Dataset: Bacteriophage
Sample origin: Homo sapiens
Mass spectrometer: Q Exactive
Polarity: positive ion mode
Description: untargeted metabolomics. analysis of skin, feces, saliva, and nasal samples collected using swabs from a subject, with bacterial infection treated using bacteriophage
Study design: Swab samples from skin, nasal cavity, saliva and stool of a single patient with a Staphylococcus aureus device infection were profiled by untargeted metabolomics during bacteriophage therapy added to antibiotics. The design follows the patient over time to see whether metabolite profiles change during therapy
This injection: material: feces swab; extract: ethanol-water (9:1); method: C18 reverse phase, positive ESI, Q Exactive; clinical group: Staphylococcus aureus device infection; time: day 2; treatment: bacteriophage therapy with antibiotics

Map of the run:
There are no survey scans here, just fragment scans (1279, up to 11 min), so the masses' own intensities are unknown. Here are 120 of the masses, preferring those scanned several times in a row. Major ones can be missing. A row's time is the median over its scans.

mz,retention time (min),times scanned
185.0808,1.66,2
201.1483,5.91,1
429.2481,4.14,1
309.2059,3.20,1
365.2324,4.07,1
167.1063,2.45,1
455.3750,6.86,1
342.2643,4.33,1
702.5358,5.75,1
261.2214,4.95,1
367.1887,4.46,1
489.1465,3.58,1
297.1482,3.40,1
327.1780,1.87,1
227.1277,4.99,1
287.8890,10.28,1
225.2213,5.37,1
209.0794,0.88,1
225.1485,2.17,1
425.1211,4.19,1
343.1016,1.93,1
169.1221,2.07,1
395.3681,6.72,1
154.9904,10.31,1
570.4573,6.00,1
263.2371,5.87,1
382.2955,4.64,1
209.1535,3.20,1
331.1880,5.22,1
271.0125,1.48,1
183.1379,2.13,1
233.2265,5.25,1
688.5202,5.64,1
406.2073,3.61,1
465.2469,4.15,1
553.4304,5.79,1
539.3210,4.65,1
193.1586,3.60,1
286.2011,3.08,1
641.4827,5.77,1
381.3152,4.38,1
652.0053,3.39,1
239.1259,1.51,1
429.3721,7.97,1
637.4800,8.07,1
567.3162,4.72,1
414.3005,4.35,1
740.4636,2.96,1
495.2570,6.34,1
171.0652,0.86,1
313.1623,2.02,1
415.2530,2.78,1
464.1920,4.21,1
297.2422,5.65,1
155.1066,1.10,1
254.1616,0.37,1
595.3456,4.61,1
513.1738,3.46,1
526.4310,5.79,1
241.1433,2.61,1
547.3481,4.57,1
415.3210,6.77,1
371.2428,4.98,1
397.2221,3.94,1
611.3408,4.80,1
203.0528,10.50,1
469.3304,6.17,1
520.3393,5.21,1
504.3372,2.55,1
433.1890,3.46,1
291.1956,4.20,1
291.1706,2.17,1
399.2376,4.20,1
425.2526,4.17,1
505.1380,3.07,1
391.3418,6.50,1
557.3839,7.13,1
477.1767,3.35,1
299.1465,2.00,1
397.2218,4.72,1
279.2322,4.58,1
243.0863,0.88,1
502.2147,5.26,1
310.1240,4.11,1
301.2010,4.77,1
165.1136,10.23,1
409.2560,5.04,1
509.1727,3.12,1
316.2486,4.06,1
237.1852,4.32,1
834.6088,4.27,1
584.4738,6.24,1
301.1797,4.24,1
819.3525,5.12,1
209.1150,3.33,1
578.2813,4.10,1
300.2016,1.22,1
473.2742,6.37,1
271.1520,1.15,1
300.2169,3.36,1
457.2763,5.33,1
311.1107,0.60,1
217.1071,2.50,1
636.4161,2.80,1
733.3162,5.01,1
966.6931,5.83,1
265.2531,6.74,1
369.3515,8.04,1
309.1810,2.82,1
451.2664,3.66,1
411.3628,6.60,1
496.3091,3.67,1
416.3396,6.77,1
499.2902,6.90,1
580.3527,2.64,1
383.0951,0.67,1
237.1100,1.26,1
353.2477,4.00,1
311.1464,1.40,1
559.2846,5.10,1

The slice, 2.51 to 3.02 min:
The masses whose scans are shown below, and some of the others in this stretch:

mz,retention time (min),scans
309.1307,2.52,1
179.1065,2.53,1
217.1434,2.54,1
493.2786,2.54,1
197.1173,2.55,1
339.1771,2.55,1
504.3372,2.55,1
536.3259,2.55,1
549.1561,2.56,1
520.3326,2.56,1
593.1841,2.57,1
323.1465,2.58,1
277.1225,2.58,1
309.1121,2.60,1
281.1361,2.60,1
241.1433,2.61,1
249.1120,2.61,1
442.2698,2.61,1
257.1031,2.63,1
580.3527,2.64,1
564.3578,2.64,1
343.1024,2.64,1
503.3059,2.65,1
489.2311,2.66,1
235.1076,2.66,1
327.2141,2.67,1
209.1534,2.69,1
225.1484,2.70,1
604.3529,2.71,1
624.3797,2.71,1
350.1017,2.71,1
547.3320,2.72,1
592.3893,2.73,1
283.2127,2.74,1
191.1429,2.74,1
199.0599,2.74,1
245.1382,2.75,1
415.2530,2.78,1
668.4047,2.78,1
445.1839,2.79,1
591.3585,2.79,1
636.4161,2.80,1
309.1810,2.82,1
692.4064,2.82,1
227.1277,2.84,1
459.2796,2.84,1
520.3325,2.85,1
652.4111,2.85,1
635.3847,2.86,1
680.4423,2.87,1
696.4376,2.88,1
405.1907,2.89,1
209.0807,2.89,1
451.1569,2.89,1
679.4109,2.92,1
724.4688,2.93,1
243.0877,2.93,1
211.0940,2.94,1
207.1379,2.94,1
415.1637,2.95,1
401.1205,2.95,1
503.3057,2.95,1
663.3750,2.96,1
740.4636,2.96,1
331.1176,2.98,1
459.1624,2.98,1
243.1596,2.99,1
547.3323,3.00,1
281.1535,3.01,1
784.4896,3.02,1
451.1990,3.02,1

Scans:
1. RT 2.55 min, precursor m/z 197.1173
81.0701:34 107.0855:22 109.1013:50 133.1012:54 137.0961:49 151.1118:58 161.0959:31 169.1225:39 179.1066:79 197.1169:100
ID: Likely formula C11H16O3 ([M+H]+, ion C11H17O3+).
Annotated peaks: 197.1169: precursor; 179.1066: C11H15O2+; 169.1225: C10H17O2+; 161.0959: C11H13O+; 151.1118: C10H15O+; 137.0961: C9H13O+; 133.1012: C10H13+; 109.1013: C8H13+; 107.0855: C8H11+; 81.0701: C6H9+
Possible structures for C11H16O3 [M+H]+ (probability): Loliolide, CC1(C)CC(O)CC2(C)OC(=O)C=C12, p=0.28; not listed, p=0.72

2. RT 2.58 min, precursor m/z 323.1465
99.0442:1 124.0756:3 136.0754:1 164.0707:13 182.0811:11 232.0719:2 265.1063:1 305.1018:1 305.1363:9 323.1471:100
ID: The ion is C15H24NaO6+. This scan alone may not settle the call.

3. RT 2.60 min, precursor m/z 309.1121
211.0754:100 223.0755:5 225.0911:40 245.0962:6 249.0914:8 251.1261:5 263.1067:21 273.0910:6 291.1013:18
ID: The ion is C19H17O4+.
Annotated peaks: 291.1013: C19H15O3+; 273.0910: C19H13O2+; 263.1067: C18H15O2+; 249.0914: C17H13O2+; 245.0962: C18H13O+; 225.0911: C15H13O2+; 223.0755: C15H11O2+; 211.0754: C14H11O2+

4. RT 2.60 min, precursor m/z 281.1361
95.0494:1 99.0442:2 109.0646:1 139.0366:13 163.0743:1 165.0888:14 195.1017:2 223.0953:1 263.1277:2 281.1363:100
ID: Likely formula C13H22O5 ([M+Na]+, ion C13H22NaO5+).
Annotated peaks: 281.1363: precursor; 195.1017: C11H15O3+; 165.0888: C8H14NaO2+; 139.0366: C5H8NaO3+; 109.0646: C7H9O+; 99.0442: C5H7O2+; 95.0494: C6H7O+

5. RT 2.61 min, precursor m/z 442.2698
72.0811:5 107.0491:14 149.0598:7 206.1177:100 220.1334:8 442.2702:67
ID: Likely formula C25H35N3O4 ([M+H]+, ion C25H36N3O4+). Likely class: Phenols.
Annotated peaks: 442.2702: precursor; 220.1334: C13H18NO2+; 206.1177: C12H16NO2+; 149.0598: C9H9O2+; 107.0491: C7H7O+; 72.0811: C4H10N+
Possible structures for C25H35N3O4 [M+H]+ (probability): NCCCCN(CCCNC(=O)CCc1ccc(O)cc1)C(=O)CCc1ccc(O)cc1 (in silico), p=0.17; O=C(CCc1ccc(O)cc1)NCCCCNCCCNC(=O)CCc1ccc(O)cc1 (in silico), p=0.03; not listed, p=0.80

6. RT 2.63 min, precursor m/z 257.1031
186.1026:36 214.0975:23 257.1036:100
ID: Likely Lumiflavin, Cc1cc2nc3c(O)nc(=O)nc-3n(C)c2cc1C (C13H12N4O2, [M+H]+). Likely class: Pteridines and derivatives.
Annotated peaks: 257.1036: precursor; 214.0975: C12H12N3O+; 186.1026: C11H12N3+
Possible structures for C13H12N4O2 [M+H]+ (probability): Lumiflavin, Cc1cc2nc3c(O)nc(=O)nc-3n(C)c2cc1C, p=0.82; not listed, p=0.18

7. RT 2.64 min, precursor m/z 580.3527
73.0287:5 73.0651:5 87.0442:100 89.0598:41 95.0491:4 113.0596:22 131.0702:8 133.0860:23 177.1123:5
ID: Tentative composition C24H54NO14+. Likely class: Organooxygen compounds.
Annotated peaks: 177.1123: C8H17O4+; 133.0860: C6H13O3+; 131.0702: C6H11O3+; 113.0596: C6H9O2+; 95.0491: C6H7O+; 89.0598: C4H9O2+; 87.0442: C4H7O2+; 73.0651: C4H9O+; 73.0287: C3H5O2+
Possible structures for C24H50O14 [M+NH4]+ (probability): OCCOCCOCCOCCOCCOCCOCCOCCOCCOCCOCCOCCOO, p=0.20; OCCOCCOCCOCCOCCOCCOOCCOCCOCCOCCOCCOCCO, p=0.04; not listed, p=0.76

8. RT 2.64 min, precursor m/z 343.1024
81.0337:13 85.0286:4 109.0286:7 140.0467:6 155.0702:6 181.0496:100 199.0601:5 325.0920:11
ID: [M+H-H2O]+ of C15H20O10; a weak lead is COc1cc(C(=O)OCC2OC(O)C(O)C(O)C2O)cc(OC)c1O or something close to it. Likely class: Tannins.
Annotated peaks: 325.0920: C15H17O8+; 199.0601: C9H11O5+; 181.0496: C9H9O4+; 155.0702: C8H11O3+; 109.0286: C6H5O2+; 85.0286: C4H5O2+; 81.0337: C5H5O+

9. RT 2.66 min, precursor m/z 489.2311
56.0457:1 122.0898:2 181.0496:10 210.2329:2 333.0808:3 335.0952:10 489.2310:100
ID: Tentative composition C21H38NaO11+.
Annotated peaks: 489.2310: precursor; 335.0952: C11H20NaO10+; 181.0496: C9H9O4+
Possible structures for C21H38O11 [M+Na]+ (probability): CC(=CCOC1OC(COC2OCC(O)C(O)C2O)C(O)C(O)C1O)CCCC(C)(C)O, p=0.11; CC(=CCOC1OC(COC2OC(CO)C(O)C2O)C(O)C(O)C1O)CCCC(C)(C)O, p=0.05; not listed, p=0.84

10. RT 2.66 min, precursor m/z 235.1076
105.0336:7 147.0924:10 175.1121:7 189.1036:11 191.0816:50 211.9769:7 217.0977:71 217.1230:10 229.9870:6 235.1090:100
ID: Likely formula C12H14N2O3 ([M+H]+, ion C12H15N2O3+).
Annotated peaks: 235.1090: precursor; 217.0977: C12H13N2O2+; 191.0816: C10H11N2O2+; 147.0924: C9H11N2+; 105.0336: C7H5O+
Possible structures for C12H14N2O3 [M+H]+ (probability): 4-(2-hydroxyethyl)-6,7-dimethyl-1H-quinoxaline-2,3-dione, Cc1cc2[nH]c(=O)c(=O)n(CCO)c2cc1C, p=0.29; not listed, p=0.71

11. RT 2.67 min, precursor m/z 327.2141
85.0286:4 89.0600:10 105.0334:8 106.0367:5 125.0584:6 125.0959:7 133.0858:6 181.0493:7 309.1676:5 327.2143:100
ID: Small ions: 133.0858 C6H13O3+, 125.0959 C8H13O+, 89.0600 C4H9O2+, 85.0286 C4H5O2+. Possible markers: 133.0858 (polyethylene glycol unit), 89.0600 (polyethylene glycol unit).

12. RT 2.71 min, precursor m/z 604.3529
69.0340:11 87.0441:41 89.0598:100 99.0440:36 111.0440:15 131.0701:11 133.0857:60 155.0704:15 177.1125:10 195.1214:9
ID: Likely formula C26H50O14 ([M+NH4]+, ion C26H54NO14+).
Annotated peaks: 177.1125: C8H17O4+; 155.0704: C8H11O3+; 133.0857: C6H13O3+; 131.0701: C6H11O3+; 111.0440: C6H7O2+; 99.0440: C5H7O2+; 89.0598: C4H9O2+; 87.0441: C4H7O2+; 69.0340: C4H5O+
Possible structures for C26H50O14 [M+NH4]+ (probability): OCCOCCOCCOCCOCCOC1COC2C(OCCOCCOCCOCCOCCO)COC12 (in silico), p=0.11; OCCOCCOCCOCCOCCOCCOC1COC2C(OCCOCCOCCOCCO)COC12 (in silico), p=0.04; not listed, p=0.85

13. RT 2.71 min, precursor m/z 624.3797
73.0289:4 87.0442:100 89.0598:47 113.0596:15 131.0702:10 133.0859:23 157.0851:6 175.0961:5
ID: Small ions: 133.0859 C6H13O3+, 131.0702 C6H11O3+, 113.0596 C6H9O2+, 89.0598 C4H9O2+, 87.0442 C4H7O2+. Possible markers: 133.0859 (polyethylene glycol unit), 89.0598 (polyethylene glycol unit).

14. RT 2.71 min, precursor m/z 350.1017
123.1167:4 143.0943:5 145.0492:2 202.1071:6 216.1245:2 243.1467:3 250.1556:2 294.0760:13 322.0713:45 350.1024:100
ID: Losses from the precursor: C2H4 to 322.0713. Tentative formulas, best first: C12H20N3O7S+, score 0.54. The first would be C12H19N3O7S as [M+H]+. Assuming C12H20N3O7S+: fragments: 322.0713 C10H16N3O7S+, 294.0760 C9H16N3O6S+, 202.1071 C9H16NO4+, 145.0492 C6H9O4+, 123.1167 C9H15+.

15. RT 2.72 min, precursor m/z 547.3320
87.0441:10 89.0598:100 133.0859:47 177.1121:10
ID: [M+H]+ of C24H50O13; best candidate, uncertain: dodecaethylene glycol, OCCOCCOCCOCCOCCOCCOCCOCCOCCOCCOCCOCCO. Likely class: Organooxygen compounds.
Annotated peaks: 177.1121: C8H17O4+; 133.0859: C6H13O3+; 89.0598: C4H9O2+; 87.0441: C4H7O2+
Possible structures for C24H50O13 [M+H]+ (probability): dodecaethylene glycol, OCCOCCOCCOCCOCCOCCOCCOCCOCCOCCOCCOCCO, p=0.60; not listed, p=0.40

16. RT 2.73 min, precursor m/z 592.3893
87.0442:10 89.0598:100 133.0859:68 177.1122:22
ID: Likely formula C26H54O13 ([M+NH4]+, ion C26H58NO13+). Likely class: Organooxygen compounds.
Annotated peaks: 177.1122: C8H17O4+; 133.0859: C6H13O3+; 89.0598: C4H9O2+; 87.0442: C4H7O2+
Possible structures for C26H54O13 [M+NH4]+ (probability): CCOCCOCCOCCOCCOCCOCCOCCOCCOCCOCCOCCOCCO, p=0.43; OCCOCCOCCOCCOCCOCCCCOCCOCCOCCOCCOCCOCCO, p=0.05; not listed, p=0.52

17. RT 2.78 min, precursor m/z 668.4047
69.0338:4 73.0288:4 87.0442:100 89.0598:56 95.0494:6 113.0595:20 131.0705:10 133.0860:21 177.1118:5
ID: Small ions: 133.0860 C6H13O3+, 131.0705 C6H11O3+, 113.0595 C6H9O2+, 95.0494 C6H7O+, 89.0598 C4H9O2+, 87.0442 C4H7O2+. Possible markers: 133.0860 (polyethylene glycol unit), 89.0598 (polyethylene glycol unit).

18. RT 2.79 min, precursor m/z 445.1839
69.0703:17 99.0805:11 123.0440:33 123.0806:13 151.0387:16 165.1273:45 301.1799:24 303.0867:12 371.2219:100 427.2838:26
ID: Tentative composition C24H29O8+. This scan alone may not settle the call.
Annotated peaks: 303.0867: C16H15O6+; 301.1799: C19H25O3+; 165.1273: C11H17O+; 151.0387: C8H7O3+; 123.0806: C8H11O+; 123.0440: C7H7O2+; 99.0805: C6H11O+; 69.0703: C5H9+

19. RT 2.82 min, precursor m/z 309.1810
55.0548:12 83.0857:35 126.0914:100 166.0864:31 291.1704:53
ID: Level 4: C16H24N2O4 | [M+H]+.
Annotated peaks: 291.1704: C16H23N2O3+; 166.0864: C9H12NO2+; 126.0914: C7H12NO+; 83.0857: C6H11+; 55.0548: C4H7+

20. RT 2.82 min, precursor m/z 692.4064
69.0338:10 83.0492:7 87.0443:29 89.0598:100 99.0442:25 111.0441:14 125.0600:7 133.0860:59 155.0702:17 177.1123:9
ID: Likely formula C30H58O16 ([M+NH4]+, ion C30H62NO16+).
Annotated peaks: 177.1123: C8H17O4+; 155.0702: C8H11O3+; 133.0860: C6H13O3+; 125.0600: C7H9O2+; 111.0441: C6H7O2+; 99.0442: C5H7O2+; 89.0598: C4H9O2+; 87.0443: C4H7O2+; 83.0492: C5H7O+; 69.0338: C4H5O+

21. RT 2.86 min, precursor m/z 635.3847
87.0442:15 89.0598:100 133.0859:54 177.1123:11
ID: Likely HO-PEG14-OH, OCCOCCOCCOCCOCCOCCOCCOCCOCCOCCOCCOCCOCCOCCO (C28H58O15, [M+H]+). Likely class: Organooxygen compounds.
Annotated peaks: 177.1123: C8H17O4+; 133.0859: C6H13O3+; 89.0598: C4H9O2+; 87.0442: C4H7O2+
Possible structures for C28H58O15 [M+H]+ (probability): HO-PEG14-OH, OCCOCCOCCOCCOCCOCCOCCOCCOCCOCCOCCOCCOCCOCCO, p=0.83; not listed, p=0.17

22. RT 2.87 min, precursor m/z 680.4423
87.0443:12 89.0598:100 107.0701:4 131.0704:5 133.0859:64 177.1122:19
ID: Likely formula C30H62O15 ([M+NH4]+, ion C30H66NO15+). Likely class: Organooxygen compounds.
Annotated peaks: 177.1122: C8H17O4+; 133.0859: C6H13O3+; 131.0704: C6H11O3+; 107.0701: C4H11O3+; 89.0598: C4H9O2+; 87.0443: C4H7O2+
Possible structures for C30H62O15 [M+NH4]+ (probability): CCOCCOCCOCCOCCOCCOCCOCCOCCOCCOCCOCCOCCOCCOCCO, p=0.43; OCCOCCOCCOCCOCCOCCOCCCCOCCOCCOCCOCCOCCOCCOCCO, p=0.17; not listed, p=0.40

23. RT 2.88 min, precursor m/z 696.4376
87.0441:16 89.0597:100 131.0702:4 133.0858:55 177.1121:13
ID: Likely HO-PEG15-OH, OCCOCCOCCOCCOCCOCCOCCOCCOCCOCCOCCOCCOCCOCCOCCO (C30H62O16, [M+NH4]+). Likely class: Organooxygen compounds.
Annotated peaks: 177.1121: C8H17O4+; 133.0858: C6H13O3+; 131.0702: C6H11O3+; 89.0597: C4H9O2+; 87.0441: C4H7O2+
Possible structures for C30H62O16 [M+NH4]+ (probability): HO-PEG15-OH, OCCOCCOCCOCCOCCOCCOCCOCCOCCOCCOCCOCCOCCOCCOCCO, p=0.89; not listed, p=0.11

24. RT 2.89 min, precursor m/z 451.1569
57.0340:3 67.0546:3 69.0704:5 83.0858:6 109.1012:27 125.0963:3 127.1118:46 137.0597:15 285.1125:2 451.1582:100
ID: Tentative composition C20H28NaO10+. This scan alone may not settle the call.
Annotated peaks: 451.1582: precursor; 285.1125: C17H17O4+; 137.0597: C8H9O2+; 127.1118: C8H15O+; 125.0963: C8H13O+; 109.1012: C8H13+; 83.0858: C6H11+; 69.0704: C5H9+; 67.0546: C5H7+; 57.0340: C3H5O+

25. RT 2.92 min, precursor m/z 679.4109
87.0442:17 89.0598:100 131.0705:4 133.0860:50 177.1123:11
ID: Appears at about the same time as scan 23, and the two masses fit one molecule, C30H62O16, as [M+NH4]+ there and [M+H]+ here. Likely HO-PEG15-OH, OCCOCCOCCOCCOCCOCCOCCOCCOCCOCCOCCOCCOCCOCCOCCO (C30H62O16, [M+H]+). Likely class: Organooxygen compounds.
Annotated peaks: 177.1123: C8H17O4+; 133.0860: C6H13O3+; 131.0705: C6H11O3+; 89.0598: C4H9O2+; 87.0442: C4H7O2+
Possible structures for C30H62O16 [M+H]+ (probability): HO-PEG15-OH, OCCOCCOCCOCCOCCOCCOCCOCCOCCOCCOCCOCCOCCOCCOCCO, p=0.86; not listed, p=0.14

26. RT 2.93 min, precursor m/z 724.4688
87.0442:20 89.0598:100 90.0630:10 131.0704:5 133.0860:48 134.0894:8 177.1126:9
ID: Tentative composition C32H70NO16+.
Annotated peaks: 177.1126: C8H17O4+; 133.0860: C6H13O3+; 131.0704: C6H11O3+; 89.0598: C4H9O2+; 87.0442: C4H7O2+
Possible structures for C32H66O16 [M+NH4]+ (probability): OCCOCCOCCOCCOCCOCCOCCOCCCCOCCOCCOCCOCCOCCOCCOCCO (in silico), p=0.11; CCOCCOCCOCCOCCOCCOCCOCCOCCOCCOCCOCCOCCOCCOCCOCCO, p=0.04; not listed, p=0.85

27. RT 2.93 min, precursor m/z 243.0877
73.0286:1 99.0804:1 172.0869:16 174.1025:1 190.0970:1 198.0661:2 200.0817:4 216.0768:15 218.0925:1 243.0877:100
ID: lumichrome, C12H10N4O2, [M+H]+, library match (level 2). SMILES c12cc(C)c(C)cc1nc1c(O)nc(O)nc1n2. Belongs to Organoheterocyclic compounds > Pteridines and derivatives.
Annotated peaks: 243.0877: precursor; 216.0768: C11H10N3O2+; 200.0817: C11H10N3O+; 198.0661: C11H8N3O+; 172.0869: C10H10N3+

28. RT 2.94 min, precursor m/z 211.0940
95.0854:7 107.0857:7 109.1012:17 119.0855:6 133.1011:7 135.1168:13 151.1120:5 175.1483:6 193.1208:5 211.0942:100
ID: Likely formula C9H16O4 ([M+Na]+, ion C9H16NaO4+).
Annotated peaks: 211.0942: precursor; 119.0855: C9H11+; 109.1012: C8H13+; 107.0857: C8H11+; 95.0854: C7H11+
Possible structures for C9H16O4 [M+Na]+ (probability): Azelaic acid, O=C(O)CCCCCCCC(=O)O, p=0.11; 4,6-dihydroxy-3,5,7-trimethyloxepan-2-one, CC1OC(=O)C(C)C(O)C(C)C1O, p=0.04; not listed, p=0.85

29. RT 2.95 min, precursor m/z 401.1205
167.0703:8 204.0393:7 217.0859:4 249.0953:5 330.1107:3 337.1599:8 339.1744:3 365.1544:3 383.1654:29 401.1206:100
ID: Tentative composition C19H22NaO8+. This scan alone may not settle the call.

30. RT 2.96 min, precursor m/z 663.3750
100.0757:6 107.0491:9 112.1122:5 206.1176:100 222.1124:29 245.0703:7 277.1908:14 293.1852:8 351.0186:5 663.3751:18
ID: Likely formula C37H50N4O7 ([M+H]+, ion C37H51N4O7+). Likely class: Phenols.
Annotated peaks: 663.3751: precursor; 293.1852: C16H25N2O3+; 277.1908: C16H25N2O2+; 245.0703: C16H9N2O+; 222.1124: C12H16NO3+; 206.1176: C12H16NO2+; 112.1122: C7H14N+; 107.0491: C7H7O+; 100.0757: C5H10NO+
Possible structures for C37H50N4O7 [M+H]+ (probability): O=C(CCc1ccc(O)cc1)NCCCNCCCCN(CCCNC(=O)CCc1ccc(O)c(O)c1)C(=O)CCc1ccc(O)cc1 (in silico), p=0.17; not listed, p=0.83

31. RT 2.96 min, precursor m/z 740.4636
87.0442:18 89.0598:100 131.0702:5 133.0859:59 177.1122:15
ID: Likely HO-PEG16-OH, OCCOCCOCCOCCOCCOCCOCCOCCOCCOCCOCCOCCOCCOCCOCCOCCO (C32H66O17, [M+NH4]+). Likely class: Organooxygen compounds.
Annotated peaks: 177.1122: C8H17O4+; 133.0859: C6H13O3+; 131.0702: C6H11O3+; 89.0598: C4H9O2+; 87.0442: C4H7O2+
Possible structures for C32H66O17 [M+NH4]+ (probability): HO-PEG16-OH, OCCOCCOCCOCCOCCOCCOCCOCCOCCOCCOCCOCCOCCOCCOCCOCCO, p=0.84; not listed, p=0.16

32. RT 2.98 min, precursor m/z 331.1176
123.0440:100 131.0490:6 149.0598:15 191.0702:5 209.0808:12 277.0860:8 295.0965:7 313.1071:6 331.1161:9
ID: [M+H]+ of C18H18O6; best candidate, uncertain: 3,4-bis[(3,4-dihydroxyphenyl)methyl]oxolan-2-one, O=C1OCC(Cc2ccc(O)c(O)c2)C1Cc1ccc(O)c(O)c1.
Annotated peaks: 331.1161: precursor; 313.1071: C18H17O5+; 295.0965: C18H15O4+; 277.0860: C18H13O3+; 209.0808: C11H13O4+; 191.0702: C11H11O3+; 149.0598: C9H9O2+; 131.0490: C9H7O+; 123.0440: C7H7O2+
Possible structures for C18H18O6 [M+H]+ (probability): 3,4-bis[(3,4-dihydroxyphenyl)methyl]oxolan-2-one, O=C1OCC(Cc2ccc(O)c(O)c2)C1Cc1ccc(O)c(O)c1, p=0.54; 4,4-bis[(3,4-dihydroxyphenyl)methyl]oxolan-2-one, O=C1CC(Cc2ccc(O)c(O)c2)(Cc2ccc(O)c(O)c2)CO1, p=0.06; not listed, p=0.40

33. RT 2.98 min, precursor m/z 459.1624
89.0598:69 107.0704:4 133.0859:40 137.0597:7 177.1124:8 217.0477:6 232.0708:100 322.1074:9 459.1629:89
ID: [M+Na]+ of C22H28O9; best candidate, uncertain: COc1cc(C(O)C(CO)Oc2c(OC)cc(C=CCO)cc2OC)cc(OC)c1O.
Annotated peaks: 459.1629: precursor; 232.0708: C11H13NaO4+•; 217.0477: C10H10NaO4+; 177.1124: C8H17O4+; 137.0597: C8H9O2+; 133.0859: C6H13O3+; 107.0704: C4H11O3+; 89.0598: C4H9O2+
Possible structures for C22H28O9 [M+Na]+ (probability): COc1cc(C(O)C(CO)Oc2c(OC)cc(C=CCO)cc2OC)cc(OC)c1O, p=0.52; not listed, p=0.48

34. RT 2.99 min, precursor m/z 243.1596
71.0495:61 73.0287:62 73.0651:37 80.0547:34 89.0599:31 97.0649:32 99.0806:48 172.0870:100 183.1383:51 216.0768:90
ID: Likely formula C13H22O4 ([M+H]+, ion C13H23O4+). This scan alone may not settle the call.
Annotated peaks: 183.1383: C11H19O2+; 99.0806: C6H11O+; 97.0649: C6H9O+; 89.0599: C4H9O2+; 73.0651: C4H9O+; 73.0287: C3H5O2+; 71.0495: C4H7O+

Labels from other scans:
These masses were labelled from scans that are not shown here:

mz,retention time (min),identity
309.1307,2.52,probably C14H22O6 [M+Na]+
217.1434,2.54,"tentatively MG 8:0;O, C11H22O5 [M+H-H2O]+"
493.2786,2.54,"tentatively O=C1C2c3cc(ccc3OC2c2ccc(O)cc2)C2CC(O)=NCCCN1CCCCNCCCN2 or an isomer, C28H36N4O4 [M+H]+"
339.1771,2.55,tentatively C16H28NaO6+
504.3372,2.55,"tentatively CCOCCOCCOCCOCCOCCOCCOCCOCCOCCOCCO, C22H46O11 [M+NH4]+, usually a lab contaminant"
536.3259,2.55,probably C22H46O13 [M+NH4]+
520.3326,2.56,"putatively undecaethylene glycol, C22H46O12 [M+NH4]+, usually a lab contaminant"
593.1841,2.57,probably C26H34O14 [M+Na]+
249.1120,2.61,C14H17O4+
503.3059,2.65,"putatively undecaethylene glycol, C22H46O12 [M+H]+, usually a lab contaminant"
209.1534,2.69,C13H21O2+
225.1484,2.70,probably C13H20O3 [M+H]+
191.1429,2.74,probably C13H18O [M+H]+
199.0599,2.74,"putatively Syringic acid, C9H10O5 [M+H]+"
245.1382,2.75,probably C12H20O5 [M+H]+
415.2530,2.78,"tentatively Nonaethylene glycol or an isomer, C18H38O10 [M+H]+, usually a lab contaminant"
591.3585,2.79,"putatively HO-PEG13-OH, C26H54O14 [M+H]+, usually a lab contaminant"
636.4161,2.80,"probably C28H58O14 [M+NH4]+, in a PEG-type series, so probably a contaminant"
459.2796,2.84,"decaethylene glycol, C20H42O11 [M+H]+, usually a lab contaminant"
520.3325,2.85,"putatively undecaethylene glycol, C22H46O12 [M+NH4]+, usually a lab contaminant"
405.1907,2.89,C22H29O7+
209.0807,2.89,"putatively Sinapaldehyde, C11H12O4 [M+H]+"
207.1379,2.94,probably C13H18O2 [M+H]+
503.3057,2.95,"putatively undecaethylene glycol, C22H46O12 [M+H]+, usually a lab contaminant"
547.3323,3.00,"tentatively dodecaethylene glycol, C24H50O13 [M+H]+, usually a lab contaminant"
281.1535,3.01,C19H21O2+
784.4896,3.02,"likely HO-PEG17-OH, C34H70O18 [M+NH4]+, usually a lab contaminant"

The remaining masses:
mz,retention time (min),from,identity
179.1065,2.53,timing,probably [M+H-H2O]+ of the molecule that gives 197.1173 (C11H16O3)
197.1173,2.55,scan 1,probably C11H16O3 [M+H]+
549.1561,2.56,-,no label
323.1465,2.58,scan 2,probably C15H24NaO6+
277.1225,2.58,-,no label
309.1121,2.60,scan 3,C19H17O4+
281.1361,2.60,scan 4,probably C13H22O5 [M+Na]+
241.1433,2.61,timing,probably [M+H-H2O]+ of the molecule that gives 281.1361 (C13H22O5)
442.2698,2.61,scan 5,probably C25H35N3O4 [M+H]+
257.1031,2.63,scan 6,"likely Lumiflavin, C13H12N4O2 [M+H]+"
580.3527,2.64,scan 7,tentatively C24H54NO14+
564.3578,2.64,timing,"probably [M+NH4]+ of the molecule that gives 547.3320 (tentatively dodecaethylene glycol), usually a lab contaminant"
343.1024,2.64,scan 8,"tentatively COc1cc(C(=O)OCC2OC(O)C(O)C(O)C2O)cc(OC)c1O or an isomer, C15H20O10 [M+H-H2O]+"
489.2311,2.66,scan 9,tentatively C21H38NaO11+
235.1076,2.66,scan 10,probably C12H14N2O3 [M+H]+
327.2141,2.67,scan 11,no label
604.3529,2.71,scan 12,probably C26H50O14 [M+NH4]+
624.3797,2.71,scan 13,no label
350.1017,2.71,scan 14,no label
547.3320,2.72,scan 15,"tentatively dodecaethylene glycol, C24H50O13 [M+H]+, usually a lab contaminant"
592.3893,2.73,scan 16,"probably C26H54O13 [M+NH4]+, in a PEG-type series, so probably a contaminant"
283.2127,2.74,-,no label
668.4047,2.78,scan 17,no label
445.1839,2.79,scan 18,tentatively C24H29O8+
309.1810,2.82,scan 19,probably C16H24N2O4 [M+H]+
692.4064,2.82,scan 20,probably C30H58O16 [M+NH4]+
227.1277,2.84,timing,probably [M+H-H2O]+ of the molecule that gives 245.1382 (C12H20O5)
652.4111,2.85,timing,"probably [M+NH4]+ of the molecule that gives 635.3847 (likely HO-PEG14-OH), usually a lab contaminant"
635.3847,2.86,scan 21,"likely HO-PEG14-OH, C28H58O15 [M+H]+, usually a lab contaminant"
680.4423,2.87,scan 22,"probably C30H62O15 [M+NH4]+, in a PEG-type series, so probably a contaminant"
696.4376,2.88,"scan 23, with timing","probably [M+NH4]+ of the molecule that gives 679.4109 (likely HO-PEG15-OH), usually a lab contaminant"
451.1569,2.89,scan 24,tentatively C20H28NaO10+
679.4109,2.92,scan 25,"likely HO-PEG15-OH, C30H62O16 [M+H]+, usually a lab contaminant"
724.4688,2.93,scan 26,"tentatively C32H70NO16+, in a PEG-type series, so probably a contaminant"
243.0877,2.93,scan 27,"putatively lumichrome, C12H10N4O2 [M+H]+"
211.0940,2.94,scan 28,probably C9H16O4 [M+Na]+
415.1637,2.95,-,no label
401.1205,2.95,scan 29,tentatively C19H22NaO8+
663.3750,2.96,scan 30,probably C37H50N4O7 [M+H]+
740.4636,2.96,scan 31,"likely HO-PEG16-OH, C32H66O17 [M+NH4]+, usually a lab contaminant"
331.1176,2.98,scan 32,"tentatively 3,4-bis[(3,4-dihydroxyphenyl)methyl]oxolan-2-one, C18H18O6 [M+H]+"
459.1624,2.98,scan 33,"tentatively COc1cc(C(O)C(CO)Oc2c(OC)cc(C=CCO)cc2OC)cc(OC)c1O, C22H28O9 [M+Na]+"
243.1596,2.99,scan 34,probably C13H22O4 [M+H]+
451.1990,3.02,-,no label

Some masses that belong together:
- At 2.55 min, 2 masses probably come from one molecule, C11H16O3: 197.1173 [M+H]+ and 179.1065 [M+H-H2O]+.
- At 2.60 min, 2 masses probably come from one molecule, C13H22O5: 281.1361 [M+Na]+ and 241.1433 [M+H-H2O]+.
- At 2.72 min, 2 masses probably come from one molecule, tentatively dodecaethylene glycol (C24H50O13), usually a lab contaminant: 547.3320 [M+H]+ and 564.3578 [M+NH4]+.
- At 2.75 min, 2 masses probably come from one molecule, C12H20O5: 245.1382 [M+H]+ and 227.1277 [M+H-H2O]+.
- At 2.86 min, 2 masses probably come from one molecule, likely HO-PEG14-OH (C28H58O15), usually a lab contaminant: 635.3847 [M+H]+ and 652.4111 [M+NH4]+.
- At 2.92 min, 2 masses probably come from one molecule, likely HO-PEG15-OH (C30H62O16), usually a lab contaminant: 679.4109 [M+H]+ and 696.4376 [M+NH4]+.